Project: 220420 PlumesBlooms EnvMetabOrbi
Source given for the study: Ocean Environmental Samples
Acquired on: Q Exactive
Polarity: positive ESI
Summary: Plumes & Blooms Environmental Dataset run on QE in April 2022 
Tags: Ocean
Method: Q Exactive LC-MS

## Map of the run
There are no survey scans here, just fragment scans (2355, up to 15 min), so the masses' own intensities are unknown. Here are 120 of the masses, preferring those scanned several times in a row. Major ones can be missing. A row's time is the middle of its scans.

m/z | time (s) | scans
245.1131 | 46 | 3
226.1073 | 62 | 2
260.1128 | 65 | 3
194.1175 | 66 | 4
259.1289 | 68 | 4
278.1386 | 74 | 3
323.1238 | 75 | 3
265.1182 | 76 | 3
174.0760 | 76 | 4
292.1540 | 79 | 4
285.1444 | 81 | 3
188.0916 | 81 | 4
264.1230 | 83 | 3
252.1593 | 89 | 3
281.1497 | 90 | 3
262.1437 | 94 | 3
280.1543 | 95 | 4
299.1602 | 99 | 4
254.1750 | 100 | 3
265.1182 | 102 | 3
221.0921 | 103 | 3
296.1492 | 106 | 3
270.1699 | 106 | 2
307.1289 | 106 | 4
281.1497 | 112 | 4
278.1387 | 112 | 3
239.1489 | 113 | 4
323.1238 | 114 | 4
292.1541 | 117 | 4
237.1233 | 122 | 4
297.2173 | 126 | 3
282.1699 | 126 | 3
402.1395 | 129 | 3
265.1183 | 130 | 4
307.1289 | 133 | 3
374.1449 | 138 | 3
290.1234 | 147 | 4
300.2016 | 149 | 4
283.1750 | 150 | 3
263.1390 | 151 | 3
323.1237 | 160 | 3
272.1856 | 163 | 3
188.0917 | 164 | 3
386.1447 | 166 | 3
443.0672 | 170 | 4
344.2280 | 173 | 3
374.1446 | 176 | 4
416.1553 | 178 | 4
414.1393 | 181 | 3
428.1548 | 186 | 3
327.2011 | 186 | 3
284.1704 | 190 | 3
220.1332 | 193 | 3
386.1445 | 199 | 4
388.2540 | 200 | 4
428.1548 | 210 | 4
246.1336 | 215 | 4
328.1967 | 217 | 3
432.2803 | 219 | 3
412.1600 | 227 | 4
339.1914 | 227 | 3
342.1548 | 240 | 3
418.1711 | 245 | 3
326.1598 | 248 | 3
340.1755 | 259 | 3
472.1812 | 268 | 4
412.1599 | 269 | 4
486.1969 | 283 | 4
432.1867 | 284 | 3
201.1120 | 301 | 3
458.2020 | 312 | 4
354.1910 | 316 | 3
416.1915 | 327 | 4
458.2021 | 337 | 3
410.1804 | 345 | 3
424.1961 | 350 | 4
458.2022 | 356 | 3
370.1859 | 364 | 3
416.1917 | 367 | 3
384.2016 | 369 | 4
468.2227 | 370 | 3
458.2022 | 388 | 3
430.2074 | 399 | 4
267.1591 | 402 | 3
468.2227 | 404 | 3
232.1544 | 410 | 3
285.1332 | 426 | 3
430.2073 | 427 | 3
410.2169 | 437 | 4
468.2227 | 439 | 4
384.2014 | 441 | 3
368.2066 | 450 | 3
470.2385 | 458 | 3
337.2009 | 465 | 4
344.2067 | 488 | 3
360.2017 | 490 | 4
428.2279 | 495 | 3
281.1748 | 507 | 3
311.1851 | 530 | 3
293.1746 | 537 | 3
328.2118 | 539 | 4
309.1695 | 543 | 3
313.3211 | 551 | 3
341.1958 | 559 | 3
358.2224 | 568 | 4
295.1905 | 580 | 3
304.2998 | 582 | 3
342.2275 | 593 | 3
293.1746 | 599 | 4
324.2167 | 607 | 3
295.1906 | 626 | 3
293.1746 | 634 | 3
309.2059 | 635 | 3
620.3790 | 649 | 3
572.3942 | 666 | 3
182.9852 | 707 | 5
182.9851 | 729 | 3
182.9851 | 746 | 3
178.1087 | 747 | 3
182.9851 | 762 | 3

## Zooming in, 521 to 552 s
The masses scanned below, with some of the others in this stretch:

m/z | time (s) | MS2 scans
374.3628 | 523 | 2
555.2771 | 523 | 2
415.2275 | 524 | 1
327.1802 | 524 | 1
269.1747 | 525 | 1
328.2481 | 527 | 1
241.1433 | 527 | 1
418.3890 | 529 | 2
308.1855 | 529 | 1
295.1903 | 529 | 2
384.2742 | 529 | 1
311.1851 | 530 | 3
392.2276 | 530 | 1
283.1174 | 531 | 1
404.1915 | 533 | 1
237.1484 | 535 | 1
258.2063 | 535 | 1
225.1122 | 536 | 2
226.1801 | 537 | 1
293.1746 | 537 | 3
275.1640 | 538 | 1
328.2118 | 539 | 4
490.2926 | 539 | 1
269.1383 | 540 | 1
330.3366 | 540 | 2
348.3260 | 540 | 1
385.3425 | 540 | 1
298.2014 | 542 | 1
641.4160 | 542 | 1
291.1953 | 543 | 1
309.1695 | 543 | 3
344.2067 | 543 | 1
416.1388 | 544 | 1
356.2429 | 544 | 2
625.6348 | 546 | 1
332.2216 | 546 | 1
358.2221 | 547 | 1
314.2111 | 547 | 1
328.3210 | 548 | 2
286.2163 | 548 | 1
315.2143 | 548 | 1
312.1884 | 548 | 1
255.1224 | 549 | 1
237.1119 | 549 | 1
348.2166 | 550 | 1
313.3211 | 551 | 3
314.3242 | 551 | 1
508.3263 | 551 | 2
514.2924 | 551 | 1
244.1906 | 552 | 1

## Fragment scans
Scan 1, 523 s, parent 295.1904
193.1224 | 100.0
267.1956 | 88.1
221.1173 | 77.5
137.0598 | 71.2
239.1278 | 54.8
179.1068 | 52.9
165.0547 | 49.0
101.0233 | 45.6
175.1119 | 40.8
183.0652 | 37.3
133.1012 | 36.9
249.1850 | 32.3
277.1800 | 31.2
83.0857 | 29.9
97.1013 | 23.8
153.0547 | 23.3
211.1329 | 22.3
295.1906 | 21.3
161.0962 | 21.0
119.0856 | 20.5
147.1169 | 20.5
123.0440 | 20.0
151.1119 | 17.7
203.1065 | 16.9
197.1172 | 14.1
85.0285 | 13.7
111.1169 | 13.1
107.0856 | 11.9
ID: Composition C17H27O4+; not identified further. Estimated probability 0.99.
Assigned peaks: 295.1906: C17H27O4+ precursor | 277.1800: C17H25O3+ loss of H2O | 267.1956: C16H27O3+ loss of CO | 249.1850: C16H25O2+ loss of CH2O2 | 239.1278: C13H19O4+ loss of C4H8 | 221.1173: C13H17O3+ loss of C4H10O | 211.1329: C12H19O3+ loss of C5H8O | 197.1172: C11H17O3+ loss of C6H10O | 193.1224: C12H17O2+ | 183.0652: C9H11O4+ | 179.1068: C11H15O2+ | 175.1119: C12H15O+ | 165.0547: C9H9O3+ | 161.0962: C11H13O+ | 153.0547: C8H9O3+ | 151.1119: C10H15O+ | 147.1169: C11H15+ | 137.0598: C8H9O2+ | 133.1012: C10H13+ | 123.0440: C7H7O2+ | 119.0856: C9H11+ | 111.1169: C8H15+ | 107.0856: C8H11+ | 101.0233: C4H5O3+ | 97.1013: C7H13+ | 85.0285: C4H5O2+ | 83.0857: C6H11+

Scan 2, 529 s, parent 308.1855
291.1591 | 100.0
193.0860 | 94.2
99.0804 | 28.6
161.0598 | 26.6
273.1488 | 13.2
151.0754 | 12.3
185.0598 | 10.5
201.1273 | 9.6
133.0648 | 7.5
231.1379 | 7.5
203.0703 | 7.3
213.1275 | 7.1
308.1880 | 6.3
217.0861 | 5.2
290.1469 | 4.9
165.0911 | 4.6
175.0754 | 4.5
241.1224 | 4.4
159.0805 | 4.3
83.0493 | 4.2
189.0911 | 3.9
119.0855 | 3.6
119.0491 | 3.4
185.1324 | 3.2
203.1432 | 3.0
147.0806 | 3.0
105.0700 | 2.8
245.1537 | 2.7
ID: C17H26NO4+; most likely C17H22O4 as [M+NH4]+. No structure assigned. Estimated probability 0.99.
Assigned peaks: 308.1880: C17H26NO4+ precursor | 291.1591: C17H23O4+ loss of NH3 | 273.1488: C17H21O3+ loss of H2O + NH3 | 241.1224: C16H17O2+ | 231.1379: C15H19O2+ loss of C2H7NO2 | 213.1275: C15H17O+ | 201.1273: C14H17O+ | 193.0860: C11H13O3+ | 175.0754: C11H11O2+ | 165.0911: C10H13O2+ | 161.0598: C10H9O2+ | 159.0805: C11H11O+ | 151.0754: C9H11O2+ | 133.0648: C9H9O+ | 99.0804: C6H11O+ | 83.0493: C5H7O+

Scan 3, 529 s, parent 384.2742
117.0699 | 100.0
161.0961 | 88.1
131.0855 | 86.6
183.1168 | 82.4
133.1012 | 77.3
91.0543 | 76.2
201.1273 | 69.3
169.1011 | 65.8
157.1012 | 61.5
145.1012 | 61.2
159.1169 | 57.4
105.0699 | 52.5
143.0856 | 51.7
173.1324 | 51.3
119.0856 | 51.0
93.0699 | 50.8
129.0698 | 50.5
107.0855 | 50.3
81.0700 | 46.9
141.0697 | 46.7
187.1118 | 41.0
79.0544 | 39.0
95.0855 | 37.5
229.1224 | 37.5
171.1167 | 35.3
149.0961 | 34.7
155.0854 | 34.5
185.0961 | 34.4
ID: Composition C21H38NO5+; not identified further. Estimated probability 0.99.
Assigned peaks: 201.1273: C14H17O+ | 187.1118: C13H15O+ | 185.0961: C13H13O+ | 183.1168: C14H15+ | 173.1324: C13H17+ | 171.1167: C13H15+ | 169.1011: C13H13+ | 161.0961: C11H13O+ | 159.1169: C12H15+ | 157.1012: C12H13+ | 155.0854: C12H11+ | 149.0961: C10H13O+ | 145.1012: C11H13+ | 143.0856: C11H11+ | 141.0697: C11H9+ | 133.1012: C10H13+ | 131.0855: C10H11+ | 129.0698: C10H9+ | 119.0856: C9H11+ | 117.0699: C9H9+ | 107.0855: C8H11+ | 105.0699: C8H9+ | 95.0855: C7H11+ | 93.0699: C7H9+ | 91.0543: C7H7+ | 81.0700: C6H9+ | 79.0544: C6H7+

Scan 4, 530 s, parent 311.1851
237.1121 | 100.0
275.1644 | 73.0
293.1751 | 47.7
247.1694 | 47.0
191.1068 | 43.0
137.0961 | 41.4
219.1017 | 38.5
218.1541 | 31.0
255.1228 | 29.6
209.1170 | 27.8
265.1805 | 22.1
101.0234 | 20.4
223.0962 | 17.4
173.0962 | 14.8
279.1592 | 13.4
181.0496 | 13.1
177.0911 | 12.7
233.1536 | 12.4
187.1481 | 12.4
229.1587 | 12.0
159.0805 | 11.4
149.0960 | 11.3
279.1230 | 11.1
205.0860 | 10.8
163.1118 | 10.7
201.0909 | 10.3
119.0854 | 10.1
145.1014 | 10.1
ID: Composition C17H27O5+; not identified further. Estimated probability 0.99.
Assigned peaks: 293.1751: C17H25O4+ loss of H2O | 279.1592: C16H23O4+ loss of CH4O | 275.1644: C17H23O3+ loss of 2 H2O | 265.1805: C16H25O3+ loss of CH2O2 | 255.1228: C13H19O5+ loss of C4H8 | 247.1694: C16H23O2+ loss of CH2O2 + H2O | 237.1121: C13H17O4+ loss of C4H10O | 233.1536: C15H21O2+ loss of C2H6O3 | 229.1587: C16H21O+ | 223.0962: C12H15O4+ loss of C5H12O | 209.1170: C12H17O3+ | 191.1068: C12H15O2+ | 187.1481: C14H19+ | 181.0496: C9H9O4+ | 177.0911: C11H13O2+ | 163.1118: C11H15O+ | 159.0805: C11H11O+ | 149.0960: C10H13O+ | 145.1014: C11H13+ | 137.0961: C9H13O+ | 119.0854: C9H11+ | 101.0234: C4H5O3+

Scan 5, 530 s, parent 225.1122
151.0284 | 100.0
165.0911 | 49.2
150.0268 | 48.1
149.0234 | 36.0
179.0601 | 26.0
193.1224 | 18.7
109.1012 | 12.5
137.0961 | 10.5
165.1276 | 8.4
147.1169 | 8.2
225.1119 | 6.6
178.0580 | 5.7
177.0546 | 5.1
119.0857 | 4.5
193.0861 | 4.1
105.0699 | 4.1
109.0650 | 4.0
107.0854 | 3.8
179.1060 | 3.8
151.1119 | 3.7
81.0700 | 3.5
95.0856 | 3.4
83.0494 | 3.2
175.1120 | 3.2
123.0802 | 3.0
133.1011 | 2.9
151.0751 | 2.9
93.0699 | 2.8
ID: Tentative composition C12H17O4+. Some main peaks are unassigned, so the spectrum may be mixed.

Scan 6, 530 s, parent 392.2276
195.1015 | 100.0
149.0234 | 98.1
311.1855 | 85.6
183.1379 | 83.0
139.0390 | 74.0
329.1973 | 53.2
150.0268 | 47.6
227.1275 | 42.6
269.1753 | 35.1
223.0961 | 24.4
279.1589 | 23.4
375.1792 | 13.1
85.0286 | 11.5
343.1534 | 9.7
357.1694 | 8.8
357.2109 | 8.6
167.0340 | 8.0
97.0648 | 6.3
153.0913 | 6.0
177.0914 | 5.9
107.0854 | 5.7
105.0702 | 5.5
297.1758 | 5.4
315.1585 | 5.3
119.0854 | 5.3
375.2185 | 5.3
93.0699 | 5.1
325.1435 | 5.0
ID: Tentative composition C18H34NO8+. Estimated probability 0.54.
Assigned peaks: 311.1855: C17H27O5+ | 279.1589: C16H23O4+ | 269.1753: C15H25O4+ | 227.1275: C12H19O4+ | 195.1015: C11H15O3+ | 183.1379: C11H19O2+ | 177.0914: C11H13O2+ | 167.0340: C8H7O4+ | 153.0913: C9H13O2+ | 149.0234: C8H5O3+ | 139.0390: C7H7O3+ | 119.0854: C9H11+ | 107.0854: C8H11+ | 105.0702: C8H9+ | 97.0648: C6H9O+ | 93.0699: C7H9+ | 85.0286: C4H5O2+

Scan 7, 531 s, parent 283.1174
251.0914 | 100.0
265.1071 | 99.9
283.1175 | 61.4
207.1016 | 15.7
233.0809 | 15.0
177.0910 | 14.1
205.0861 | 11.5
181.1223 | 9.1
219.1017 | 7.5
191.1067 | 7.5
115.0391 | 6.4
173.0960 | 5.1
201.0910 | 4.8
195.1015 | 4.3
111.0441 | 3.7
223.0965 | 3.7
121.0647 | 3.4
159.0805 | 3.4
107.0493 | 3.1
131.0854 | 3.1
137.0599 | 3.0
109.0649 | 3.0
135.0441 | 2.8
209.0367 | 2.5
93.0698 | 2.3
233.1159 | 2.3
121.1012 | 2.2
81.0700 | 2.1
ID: C14H19O6+; most likely C14H18O6 as [M+H]+. No structure assigned. Estimated probability 0.94.
Assigned peaks: 283.1175: C14H19O6+ precursor | 265.1071: C14H17O5+ loss of H2O | 251.0914: C13H15O5+ loss of CH4O | 233.0809: C13H13O4+ | 219.1017: C13H15O3+ loss of CH2O2 + H2O | 207.1016: C12H15O3+ loss of C2H4O3 | 205.0861: C12H13O3+ loss of C2H6O3 | 201.0910: C13H13O2+ | 195.1015: C11H15O3+ loss of C3H4O3 | 191.1067: C12H15O2+ loss of C2H4O4 | 181.1223: C11H17O2+ | 177.0910: C11H13O2+ | 173.0960: C12H13O+ | 115.0391: C5H7O3+

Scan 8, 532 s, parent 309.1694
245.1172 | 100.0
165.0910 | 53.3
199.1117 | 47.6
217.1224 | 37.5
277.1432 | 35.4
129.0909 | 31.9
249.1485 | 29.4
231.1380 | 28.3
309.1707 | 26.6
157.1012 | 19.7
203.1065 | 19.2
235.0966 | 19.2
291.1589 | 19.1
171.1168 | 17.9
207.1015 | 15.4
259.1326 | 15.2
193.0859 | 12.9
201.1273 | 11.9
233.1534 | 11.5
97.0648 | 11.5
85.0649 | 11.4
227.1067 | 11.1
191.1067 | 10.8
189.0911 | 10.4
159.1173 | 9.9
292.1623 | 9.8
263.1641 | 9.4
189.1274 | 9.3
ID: Composition C17H25O5+; not identified further. Estimated probability 1.00.
Assigned peaks: 309.1707: C17H25O5+ precursor | 291.1589: C17H23O4+ loss of H2O | 277.1432: C16H21O4+ loss of CH4O | 263.1641: C16H23O3+ loss of CH2O2 | 259.1326: C16H19O3+ | 249.1485: C15H21O3+ loss of C2H4O2 | 245.1172: C15H17O3+ | 235.0966: C13H15O4+ loss of C4H10O | 233.1534: C15H21O2+ loss of C2H4O3 | 231.1380: C15H19O2+ loss of C2H6O3 | 227.1067: C15H15O2+ | 217.1224: C14H17O2+ loss of C3H8O3 | 207.1015: C12H15O3+ | 203.1065: C13H15O2+ | 201.1273: C14H17O+ | 199.1117: C14H15O+ | 193.0859: C11H13O3+ | 191.1067: C12H15O2+ | 189.1274: C13H17O+ | 189.0911: C12H13O2+ | 171.1168: C13H15+ | 165.0910: C10H13O2+ | 159.1173: C12H15+ | 157.1012: C12H13+ | 129.0909: C7H13O2+ | 97.0648: C6H9O+ | 85.0649: C5H9O+

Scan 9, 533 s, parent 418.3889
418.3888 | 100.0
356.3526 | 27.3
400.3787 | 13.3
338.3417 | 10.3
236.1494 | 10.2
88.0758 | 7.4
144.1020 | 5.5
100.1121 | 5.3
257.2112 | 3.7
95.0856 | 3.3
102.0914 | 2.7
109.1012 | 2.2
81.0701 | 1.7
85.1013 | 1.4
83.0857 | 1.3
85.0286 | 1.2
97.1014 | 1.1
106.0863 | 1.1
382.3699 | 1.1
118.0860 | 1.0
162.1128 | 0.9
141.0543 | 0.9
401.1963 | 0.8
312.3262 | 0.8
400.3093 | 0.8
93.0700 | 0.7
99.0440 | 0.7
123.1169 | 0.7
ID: Tentative composition C24H52NO4+. Estimated probability 0.89.
Assigned peaks: 418.3888: C24H52NO4+ precursor | 400.3787: C24H50NO3+ loss of H2O | 356.3526: C22H46NO2+ loss of C2H6O2 | 338.3417: C22H44NO+ | 144.1020: C7H14NO2+ | 109.1012: C8H13+ | 106.0863: C4H12NO2+ | 102.0914: C5H12NO+ | 100.1121: C6H14N+ | 97.1014: C7H13+ | 95.0856: C7H11+ | 88.0758: C4H10NO+ | 85.1013: C6H13+ | 85.0286: C4H5O2+ | 83.0857: C6H11+ | 81.0701: C6H9+

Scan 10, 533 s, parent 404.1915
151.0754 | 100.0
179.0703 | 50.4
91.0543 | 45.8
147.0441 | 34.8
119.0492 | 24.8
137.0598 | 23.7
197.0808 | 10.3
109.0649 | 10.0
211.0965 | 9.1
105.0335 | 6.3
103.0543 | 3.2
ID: C18H30NO9+; most likely C18H26O9 as [M+NH4]+. No structure assigned. Estimated probability 0.88.
Assigned peaks: 211.0965: C11H15O4+ | 197.0808: C10H13O4+ | 179.0703: C10H11O3+ | 151.0754: C9H11O2+ | 147.0441: C9H7O2+ | 137.0598: C8H9O2+ | 119.0492: C8H7O+ | 109.0649: C7H9O+ | 105.0335: C7H5O+ | 91.0543: C7H7+

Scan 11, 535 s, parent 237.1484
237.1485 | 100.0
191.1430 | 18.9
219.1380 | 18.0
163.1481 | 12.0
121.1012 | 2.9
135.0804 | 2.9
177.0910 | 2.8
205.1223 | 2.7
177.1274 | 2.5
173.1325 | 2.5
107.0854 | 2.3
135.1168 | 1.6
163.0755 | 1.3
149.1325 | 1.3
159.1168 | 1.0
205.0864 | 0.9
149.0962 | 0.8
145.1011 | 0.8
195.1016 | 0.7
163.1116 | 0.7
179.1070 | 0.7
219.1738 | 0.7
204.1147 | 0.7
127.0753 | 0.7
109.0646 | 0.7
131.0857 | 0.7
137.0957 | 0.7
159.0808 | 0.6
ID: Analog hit: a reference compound | CC(C(=O)O)=C1CCC2(C)CCC(=O)C(C)C2C1=O | [M+H]+ | delta -27.9949 | -CO. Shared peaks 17, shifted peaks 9. So [M+H]+ of C14H20O3. The link is tentative.
Assigned peaks: 237.1485: C14H21O3+ precursor | 219.1380: C14H19O2+ loss of H2O | 205.1223: C13H17O2+ loss of CH4O | 191.1430: C13H19O+ loss of CH2O2 | 177.1274: C12H17O+ loss of C2H4O2 | 177.0910: C11H13O2+ loss of C3H8O | 173.1325: C13H17+ loss of CH2O2 + H2O | 163.1481: C12H19+ loss of C2H2O3 | 163.1116: C11H15O+ loss of C3H6O2 | 159.1168: C12H15+ loss of C2H6O3 | 159.0808: C11H11O+ | 149.1325: C11H17+ loss of C3H4O3 | 149.0962: C10H13O+ loss of C4H8O2 | 145.1011: C11H13+ loss of C3H8O3 | 137.0957: C9H13O+ | 135.1168: C10H15+ | 135.0804: C9H11O+ | 131.0857: C10H11+ | 121.1012: C9H13+ | 109.0646: C7H9O+ | 107.0854: C8H11+

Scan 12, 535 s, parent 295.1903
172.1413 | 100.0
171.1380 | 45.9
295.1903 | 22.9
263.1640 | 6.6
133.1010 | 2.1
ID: Composition C17H27O4+; not identified further. Some main peaks are unassigned, so the spectrum may be mixed.

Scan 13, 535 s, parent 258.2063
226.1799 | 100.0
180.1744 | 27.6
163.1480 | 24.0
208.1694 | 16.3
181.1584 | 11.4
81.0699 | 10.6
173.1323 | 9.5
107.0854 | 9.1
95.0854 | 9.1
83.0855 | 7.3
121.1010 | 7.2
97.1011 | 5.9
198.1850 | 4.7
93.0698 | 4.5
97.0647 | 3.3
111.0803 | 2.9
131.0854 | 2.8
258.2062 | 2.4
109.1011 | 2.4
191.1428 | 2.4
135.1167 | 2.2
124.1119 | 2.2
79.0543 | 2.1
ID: Composition C14H28NO3+; not identified further. Estimated probability 1.00.
Assigned peaks: 258.2062: C14H28NO3+ precursor | 226.1799: C13H24NO2+ loss of CH4O | 208.1694: C13H22NO+ | 198.1850: C12H24NO+ loss of C2H4O2 | 181.1584: C12H21O+ loss of C2H7NO2 | 180.1744: C12H22N+ loss of C2H6O3 | 173.1323: C13H17+ | 163.1480: C12H19+ | 121.1010: C9H13+ | 107.0854: C8H11+ | 97.1011: C7H13+ | 95.0854: C7H11+ | 93.0698: C7H9+ | 83.0855: C6H11+ | 81.0699: C6H9+

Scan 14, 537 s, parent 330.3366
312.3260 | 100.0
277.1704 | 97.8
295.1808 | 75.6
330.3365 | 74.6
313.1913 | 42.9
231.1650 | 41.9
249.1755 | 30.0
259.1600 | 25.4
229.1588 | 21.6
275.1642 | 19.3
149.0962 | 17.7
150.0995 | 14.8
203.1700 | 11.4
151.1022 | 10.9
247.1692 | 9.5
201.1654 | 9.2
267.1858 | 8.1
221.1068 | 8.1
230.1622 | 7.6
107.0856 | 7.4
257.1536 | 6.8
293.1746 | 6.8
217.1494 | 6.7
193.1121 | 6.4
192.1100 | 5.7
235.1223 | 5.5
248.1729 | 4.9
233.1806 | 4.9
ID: Tentative composition C20H44NO2+. Some main peaks are unassigned, so the spectrum may be mixed.

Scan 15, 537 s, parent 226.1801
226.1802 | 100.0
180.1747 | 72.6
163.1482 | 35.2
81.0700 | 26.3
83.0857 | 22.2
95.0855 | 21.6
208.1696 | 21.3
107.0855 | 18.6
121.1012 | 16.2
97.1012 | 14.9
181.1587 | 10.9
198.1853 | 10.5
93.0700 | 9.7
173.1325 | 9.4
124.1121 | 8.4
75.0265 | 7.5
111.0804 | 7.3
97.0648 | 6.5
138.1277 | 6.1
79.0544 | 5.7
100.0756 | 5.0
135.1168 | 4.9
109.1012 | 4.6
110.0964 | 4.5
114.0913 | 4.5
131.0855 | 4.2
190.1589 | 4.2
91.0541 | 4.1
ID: Level 3: related to the [M+H-H2O]+ ion of Brassylic acid, O=C(O)CCCCCCCCCCCC(=O)O, with +HN -O (-0.9840 Da). (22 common, 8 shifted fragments) That gives C13H24NO2+. Most simply O replaced by NH (such as acid to amide), position undetermined. The formula is firmer than the structure.
Assigned peaks: 226.1802: C13H24NO2+ precursor | 208.1696: C13H22NO+ loss of H2O | 190.1589: C13H20N+ loss of 2 H2O | 181.1587: C12H21O+ loss of CH3NO | 180.1747: C12H22N+ loss of CH2O2 | 173.1325: C13H17+ loss of 2 H2O + NH3 | 163.1482: C12H19+ loss of CH5NO2 | 138.1277: C9H16N+ loss of C4H8O2 | 135.1168: C10H15+ loss of C3H9NO2 | 131.0855: C10H11+ | 124.1121: C8H14N+ | 121.1012: C9H13+ | 114.0913: C6H12NO+ | 111.0804: C7H11O+ | 110.0964: C7H12N+ | 109.1012: C8H13+ | 107.0855: C8H11+ | 100.0756: C5H10NO+ | 97.1012: C7H13+ | 97.0648: C6H9O+ | 95.0855: C7H11+ | 93.0700: C7H9+ | 91.0541: C7H7+ | 83.0857: C6H11+ | 81.0700: C6H9+ | 79.0544: C6H7+

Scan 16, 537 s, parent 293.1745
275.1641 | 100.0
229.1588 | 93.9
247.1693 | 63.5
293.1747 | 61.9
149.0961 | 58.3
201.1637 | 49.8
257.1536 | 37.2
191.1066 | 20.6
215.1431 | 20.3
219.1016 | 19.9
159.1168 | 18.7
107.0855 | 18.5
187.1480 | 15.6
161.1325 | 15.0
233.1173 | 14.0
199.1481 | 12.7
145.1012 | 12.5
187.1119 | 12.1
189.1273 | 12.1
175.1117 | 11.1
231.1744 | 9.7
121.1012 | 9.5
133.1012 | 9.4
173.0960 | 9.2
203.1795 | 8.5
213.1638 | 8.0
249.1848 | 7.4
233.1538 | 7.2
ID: Composition C17H25O4+; not identified further. Estimated probability 1.00.
Assigned peaks: 293.1747: C17H25O4+ precursor | 275.1641: C17H23O3+ loss of H2O | 257.1536: C17H21O2+ loss of 2 H2O | 249.1848: C16H25O2+ loss of CO2 | 247.1693: C16H23O2+ loss of CH2O2 | 233.1538: C15H21O2+ loss of C2H4O2 | 233.1173: C14H17O3+ loss of C3H8O | 231.1744: C16H23O+ loss of CH2O3 | 229.1588: C16H21O+ loss of CH2O2 + H2O | 219.1016: C13H15O3+ loss of C4H10O | 215.1431: C15H19O+ loss of C2H6O3 | 213.1638: C16H21+ loss of CH4O4 | 203.1795: C15H23+ loss of C2H2O4 | 201.1637: C15H21+ loss of C2H4O4 | 199.1481: C15H19+ loss of C2H6O4 | 191.1066: C12H15O2+ | 189.1273: C13H17O+ | 187.1480: C14H19+ | 187.1119: C13H15O+ | 175.1117: C12H15O+ | 173.0960: C12H13O+ | 161.1325: C12H17+ | 159.1168: C12H15+ | 149.0961: C10H13O+ | 145.1012: C11H13+ | 133.1012: C10H13+ | 121.1012: C9H13+ | 107.0855: C8H11+

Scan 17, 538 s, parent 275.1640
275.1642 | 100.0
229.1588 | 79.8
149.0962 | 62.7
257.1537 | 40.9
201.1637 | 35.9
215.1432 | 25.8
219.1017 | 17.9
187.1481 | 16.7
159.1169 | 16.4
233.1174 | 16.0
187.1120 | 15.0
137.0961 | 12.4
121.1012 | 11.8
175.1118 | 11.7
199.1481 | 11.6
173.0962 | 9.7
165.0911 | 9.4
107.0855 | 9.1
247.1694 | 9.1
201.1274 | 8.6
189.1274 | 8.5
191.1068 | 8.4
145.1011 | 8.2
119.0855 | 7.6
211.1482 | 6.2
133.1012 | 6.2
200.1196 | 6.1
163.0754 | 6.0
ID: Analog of Terrecyclic Acid (C=C1C(=O)CC2C3CCC(C(=O)O)C12CC3(C)C); mass difference +26.0157, +C2H2. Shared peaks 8, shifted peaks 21. So [M+H]+ of C17H22O3. The formula is firmer than the structure.
Assigned peaks: 275.1642: C17H23O3+ precursor | 257.1537: C17H21O2+ loss of H2O | 247.1694: C16H23O2+ loss of CO | 229.1588: C16H21O+ loss of CH2O2 | 219.1017: C13H15O3+ loss of C4H8 | 215.1432: C15H19O+ loss of C2H4O2 | 211.1482: C16H19+ loss of CH2O2 + H2O | 201.1637: C15H21+ loss of C2H2O3 | 201.1274: C14H17O+ loss of C3H6O2 | 191.1068: C12H15O2+ loss of C5H8O | 189.1274: C13H17O+ loss of C4H6O2 | 187.1481: C14H19+ loss of C3H4O3 | 187.1120: C13H15O+ loss of C4H8O2 | 175.1118: C12H15O+ | 173.0962: C12H13O+ | 165.0911: C10H13O2+ | 159.1169: C12H15+ | 149.0962: C10H13O+ | 145.1011: C11H13+ | 133.1012: C10H13+ | 121.1012: C9H13+ | 119.0855: C9H11+ | 107.0855: C8H11+

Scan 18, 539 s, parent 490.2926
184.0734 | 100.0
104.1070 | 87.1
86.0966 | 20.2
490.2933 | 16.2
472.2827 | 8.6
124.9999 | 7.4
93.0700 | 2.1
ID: lysophosphatidylcholine; LPC 16:3; C24H44NO7P; [M+H]+.
Assigned peaks: 490.2933: C24H45NO7P+ precursor | 472.2827: C24H43NO6P+ loss of H2O | 184.0734: C5H15NO4P+ | 124.9999: C2H6O4P+ | 104.1070: C5H14NO+ | 86.0966: C5H12N+

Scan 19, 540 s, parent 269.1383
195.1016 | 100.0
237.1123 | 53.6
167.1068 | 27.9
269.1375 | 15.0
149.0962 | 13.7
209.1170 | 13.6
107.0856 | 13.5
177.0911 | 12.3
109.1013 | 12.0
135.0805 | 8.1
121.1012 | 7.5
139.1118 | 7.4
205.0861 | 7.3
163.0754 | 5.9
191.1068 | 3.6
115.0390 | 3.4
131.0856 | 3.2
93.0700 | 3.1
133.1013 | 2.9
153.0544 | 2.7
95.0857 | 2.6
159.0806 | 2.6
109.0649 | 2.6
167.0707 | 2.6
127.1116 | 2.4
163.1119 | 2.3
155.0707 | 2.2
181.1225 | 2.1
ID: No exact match. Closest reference: Methyl jasmonate, CCC=CCC1C(=O)CCC1CC(=O)OC ([M+H]+ 225.1485), shifted by +43.9898 (+CO2). 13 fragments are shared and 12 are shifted. Formula C14H20O5, [M+H]+. Treat the relationship as a lead only.
Assigned peaks: 269.1375: C14H21O5+ precursor | 237.1123: C13H17O4+ loss of CH4O | 209.1170: C12H17O3+ loss of C2H4O2 | 195.1016: C11H15O3+ loss of C3H6O2 | 191.1068: C12H15O2+ loss of C2H6O3 | 177.0911: C11H13O2+ loss of C3H8O3 | 167.1068: C10H15O2+ | 167.0707: C9H11O3+ | 163.0754: C10H11O2+ | 155.0707: C8H11O3+ | 153.0544: C8H9O3+ | 149.0962: C10H13O+ | 133.1013: C10H13+ | 131.0856: C10H11+ | 121.1012: C9H13+ | 109.1013: C8H13+ | 109.0649: C7H9O+ | 107.0856: C8H11+ | 95.0857: C7H11+ | 93.0700: C7H9+

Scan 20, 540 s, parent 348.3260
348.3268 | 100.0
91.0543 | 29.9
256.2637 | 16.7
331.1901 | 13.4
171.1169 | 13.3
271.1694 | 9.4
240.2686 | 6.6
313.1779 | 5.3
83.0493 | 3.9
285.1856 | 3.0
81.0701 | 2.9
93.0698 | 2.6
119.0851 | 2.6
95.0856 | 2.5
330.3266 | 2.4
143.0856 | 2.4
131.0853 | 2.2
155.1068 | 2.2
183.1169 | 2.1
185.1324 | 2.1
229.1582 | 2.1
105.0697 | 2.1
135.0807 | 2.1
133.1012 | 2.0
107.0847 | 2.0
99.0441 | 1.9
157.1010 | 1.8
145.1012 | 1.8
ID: Composition C23H42NO+; not identified further. Estimated probability 0.98.
Assigned peaks: 348.3268: C23H42NO+ precursor | 256.2637: C16H34NO+ loss of C7H8 | 240.2686: C16H34N+ | 185.1324: C14H17+ | 171.1169: C13H15+ | 157.1010: C12H13+ | 145.1012: C11H13+ | 143.0856: C11H11+ | 135.0807: C9H11O+ | 133.1012: C10H13+ | 131.0853: C10H11+ | 119.0851: C9H11+ | 107.0847: C8H11+ | 105.0697: C8H9+ | 95.0856: C7H11+ | 93.0698: C7H9+ | 91.0543: C7H7+ | 83.0493: C5H7O+ | 81.0701: C6H9+

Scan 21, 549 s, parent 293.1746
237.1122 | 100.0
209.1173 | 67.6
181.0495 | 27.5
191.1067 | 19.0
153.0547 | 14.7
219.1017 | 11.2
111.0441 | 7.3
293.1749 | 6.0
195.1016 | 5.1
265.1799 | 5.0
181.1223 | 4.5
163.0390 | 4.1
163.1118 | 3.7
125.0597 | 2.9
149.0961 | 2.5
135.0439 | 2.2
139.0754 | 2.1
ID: C17H25O4+; most likely C17H24O4 as [M+H]+. No structure assigned. Estimated probability 0.84.
Assigned peaks: 293.1749: C17H25O4+ precursor | 265.1799: C16H25O3+ loss of CO | 237.1122: C13H17O4+ loss of C4H8 | 219.1017: C13H15O3+ loss of C4H10O | 209.1173: C12H17O3+ loss of C5H8O | 195.1016: C11H15O3+ loss of C6H10O | 191.1067: C12H15O2+ | 181.1223: C11H17O2+ | 181.0495: C9H9O4+ | 163.0390: C9H7O3+ | 153.0547: C8H9O3+ | 111.0441: C6H7O2+

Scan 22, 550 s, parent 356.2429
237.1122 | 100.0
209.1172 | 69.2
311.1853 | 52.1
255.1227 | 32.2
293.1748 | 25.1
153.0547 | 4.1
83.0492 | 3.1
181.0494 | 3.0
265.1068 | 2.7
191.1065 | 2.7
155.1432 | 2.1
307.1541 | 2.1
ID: C19H34NO5+; most likely C19H30O5 as [M+NH4]+. No structure assigned. Estimated probability 0.87.
Assigned peaks: 311.1853: C17H27O5+ loss of C2H7N | 293.1748: C17H25O4+ | 255.1227: C13H19O5+ | 209.1172: C12H17O3+ | 153.0547: C8H9O3+

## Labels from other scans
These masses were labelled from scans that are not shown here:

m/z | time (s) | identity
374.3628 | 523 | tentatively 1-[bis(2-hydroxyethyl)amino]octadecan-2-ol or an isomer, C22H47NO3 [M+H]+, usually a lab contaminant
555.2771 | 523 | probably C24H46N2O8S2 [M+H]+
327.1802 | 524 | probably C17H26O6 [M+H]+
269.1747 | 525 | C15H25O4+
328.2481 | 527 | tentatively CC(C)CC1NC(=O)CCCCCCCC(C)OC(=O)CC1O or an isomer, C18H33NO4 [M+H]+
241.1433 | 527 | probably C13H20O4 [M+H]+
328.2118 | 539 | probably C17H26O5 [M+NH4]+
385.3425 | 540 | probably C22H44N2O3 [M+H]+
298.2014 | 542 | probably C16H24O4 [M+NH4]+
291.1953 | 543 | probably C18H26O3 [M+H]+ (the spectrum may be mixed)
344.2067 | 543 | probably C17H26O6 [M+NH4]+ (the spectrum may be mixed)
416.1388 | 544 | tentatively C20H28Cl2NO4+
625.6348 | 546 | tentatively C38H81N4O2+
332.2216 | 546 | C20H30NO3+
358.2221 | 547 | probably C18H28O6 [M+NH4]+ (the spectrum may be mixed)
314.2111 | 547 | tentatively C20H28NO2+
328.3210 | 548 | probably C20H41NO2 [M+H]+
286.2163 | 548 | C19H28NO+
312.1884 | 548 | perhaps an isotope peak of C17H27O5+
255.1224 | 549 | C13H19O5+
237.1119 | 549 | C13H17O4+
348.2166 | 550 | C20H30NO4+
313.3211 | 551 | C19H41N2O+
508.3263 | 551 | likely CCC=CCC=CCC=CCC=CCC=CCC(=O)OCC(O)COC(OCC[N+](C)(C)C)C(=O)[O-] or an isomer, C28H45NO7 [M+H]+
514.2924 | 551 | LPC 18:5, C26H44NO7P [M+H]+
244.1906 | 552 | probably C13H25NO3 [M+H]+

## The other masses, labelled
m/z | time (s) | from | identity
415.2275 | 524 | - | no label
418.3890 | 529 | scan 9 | tentatively C24H52NO4+
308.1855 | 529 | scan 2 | probably C17H22O4 [M+NH4]+
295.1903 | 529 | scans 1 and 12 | C17H27O4+
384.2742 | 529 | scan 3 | C21H38NO5+
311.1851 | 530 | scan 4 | C17H27O5+
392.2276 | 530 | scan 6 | tentatively C18H34NO8+
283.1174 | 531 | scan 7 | probably C14H18O6 [M+H]+
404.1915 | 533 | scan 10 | probably C18H26O9 [M+NH4]+
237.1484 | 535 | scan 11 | probably C14H20O3 [M+H]+
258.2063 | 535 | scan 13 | C14H28NO3+
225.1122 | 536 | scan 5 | tentatively C12H17O4+ (the spectrum may be mixed)
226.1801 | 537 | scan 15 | C13H24NO2+
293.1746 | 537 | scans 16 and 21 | probably C17H24O4 [M+H]+
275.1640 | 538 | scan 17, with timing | probably [M+H-H2O]+ of the molecule that gives 293.1746 (C17H24O4)
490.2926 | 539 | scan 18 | LPC 16:3, C24H44NO7P [M+H]+
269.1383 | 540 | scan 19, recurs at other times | probably C14H20O5 [M+H]+ (perhaps background, or a peak's tail)
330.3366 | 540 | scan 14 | tentatively C20H44NO2+ (the spectrum may be mixed)
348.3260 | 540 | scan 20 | C23H42NO+
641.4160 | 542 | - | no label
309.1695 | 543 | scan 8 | C17H25O5+
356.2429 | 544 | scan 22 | probably C19H30O5 [M+NH4]+
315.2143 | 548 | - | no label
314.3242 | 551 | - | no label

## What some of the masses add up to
- At 537 s, 2 masses probably come from one molecule, C17H24O4: 293.1746 [M+H]+ and 275.1640 [M+H-H2O]+.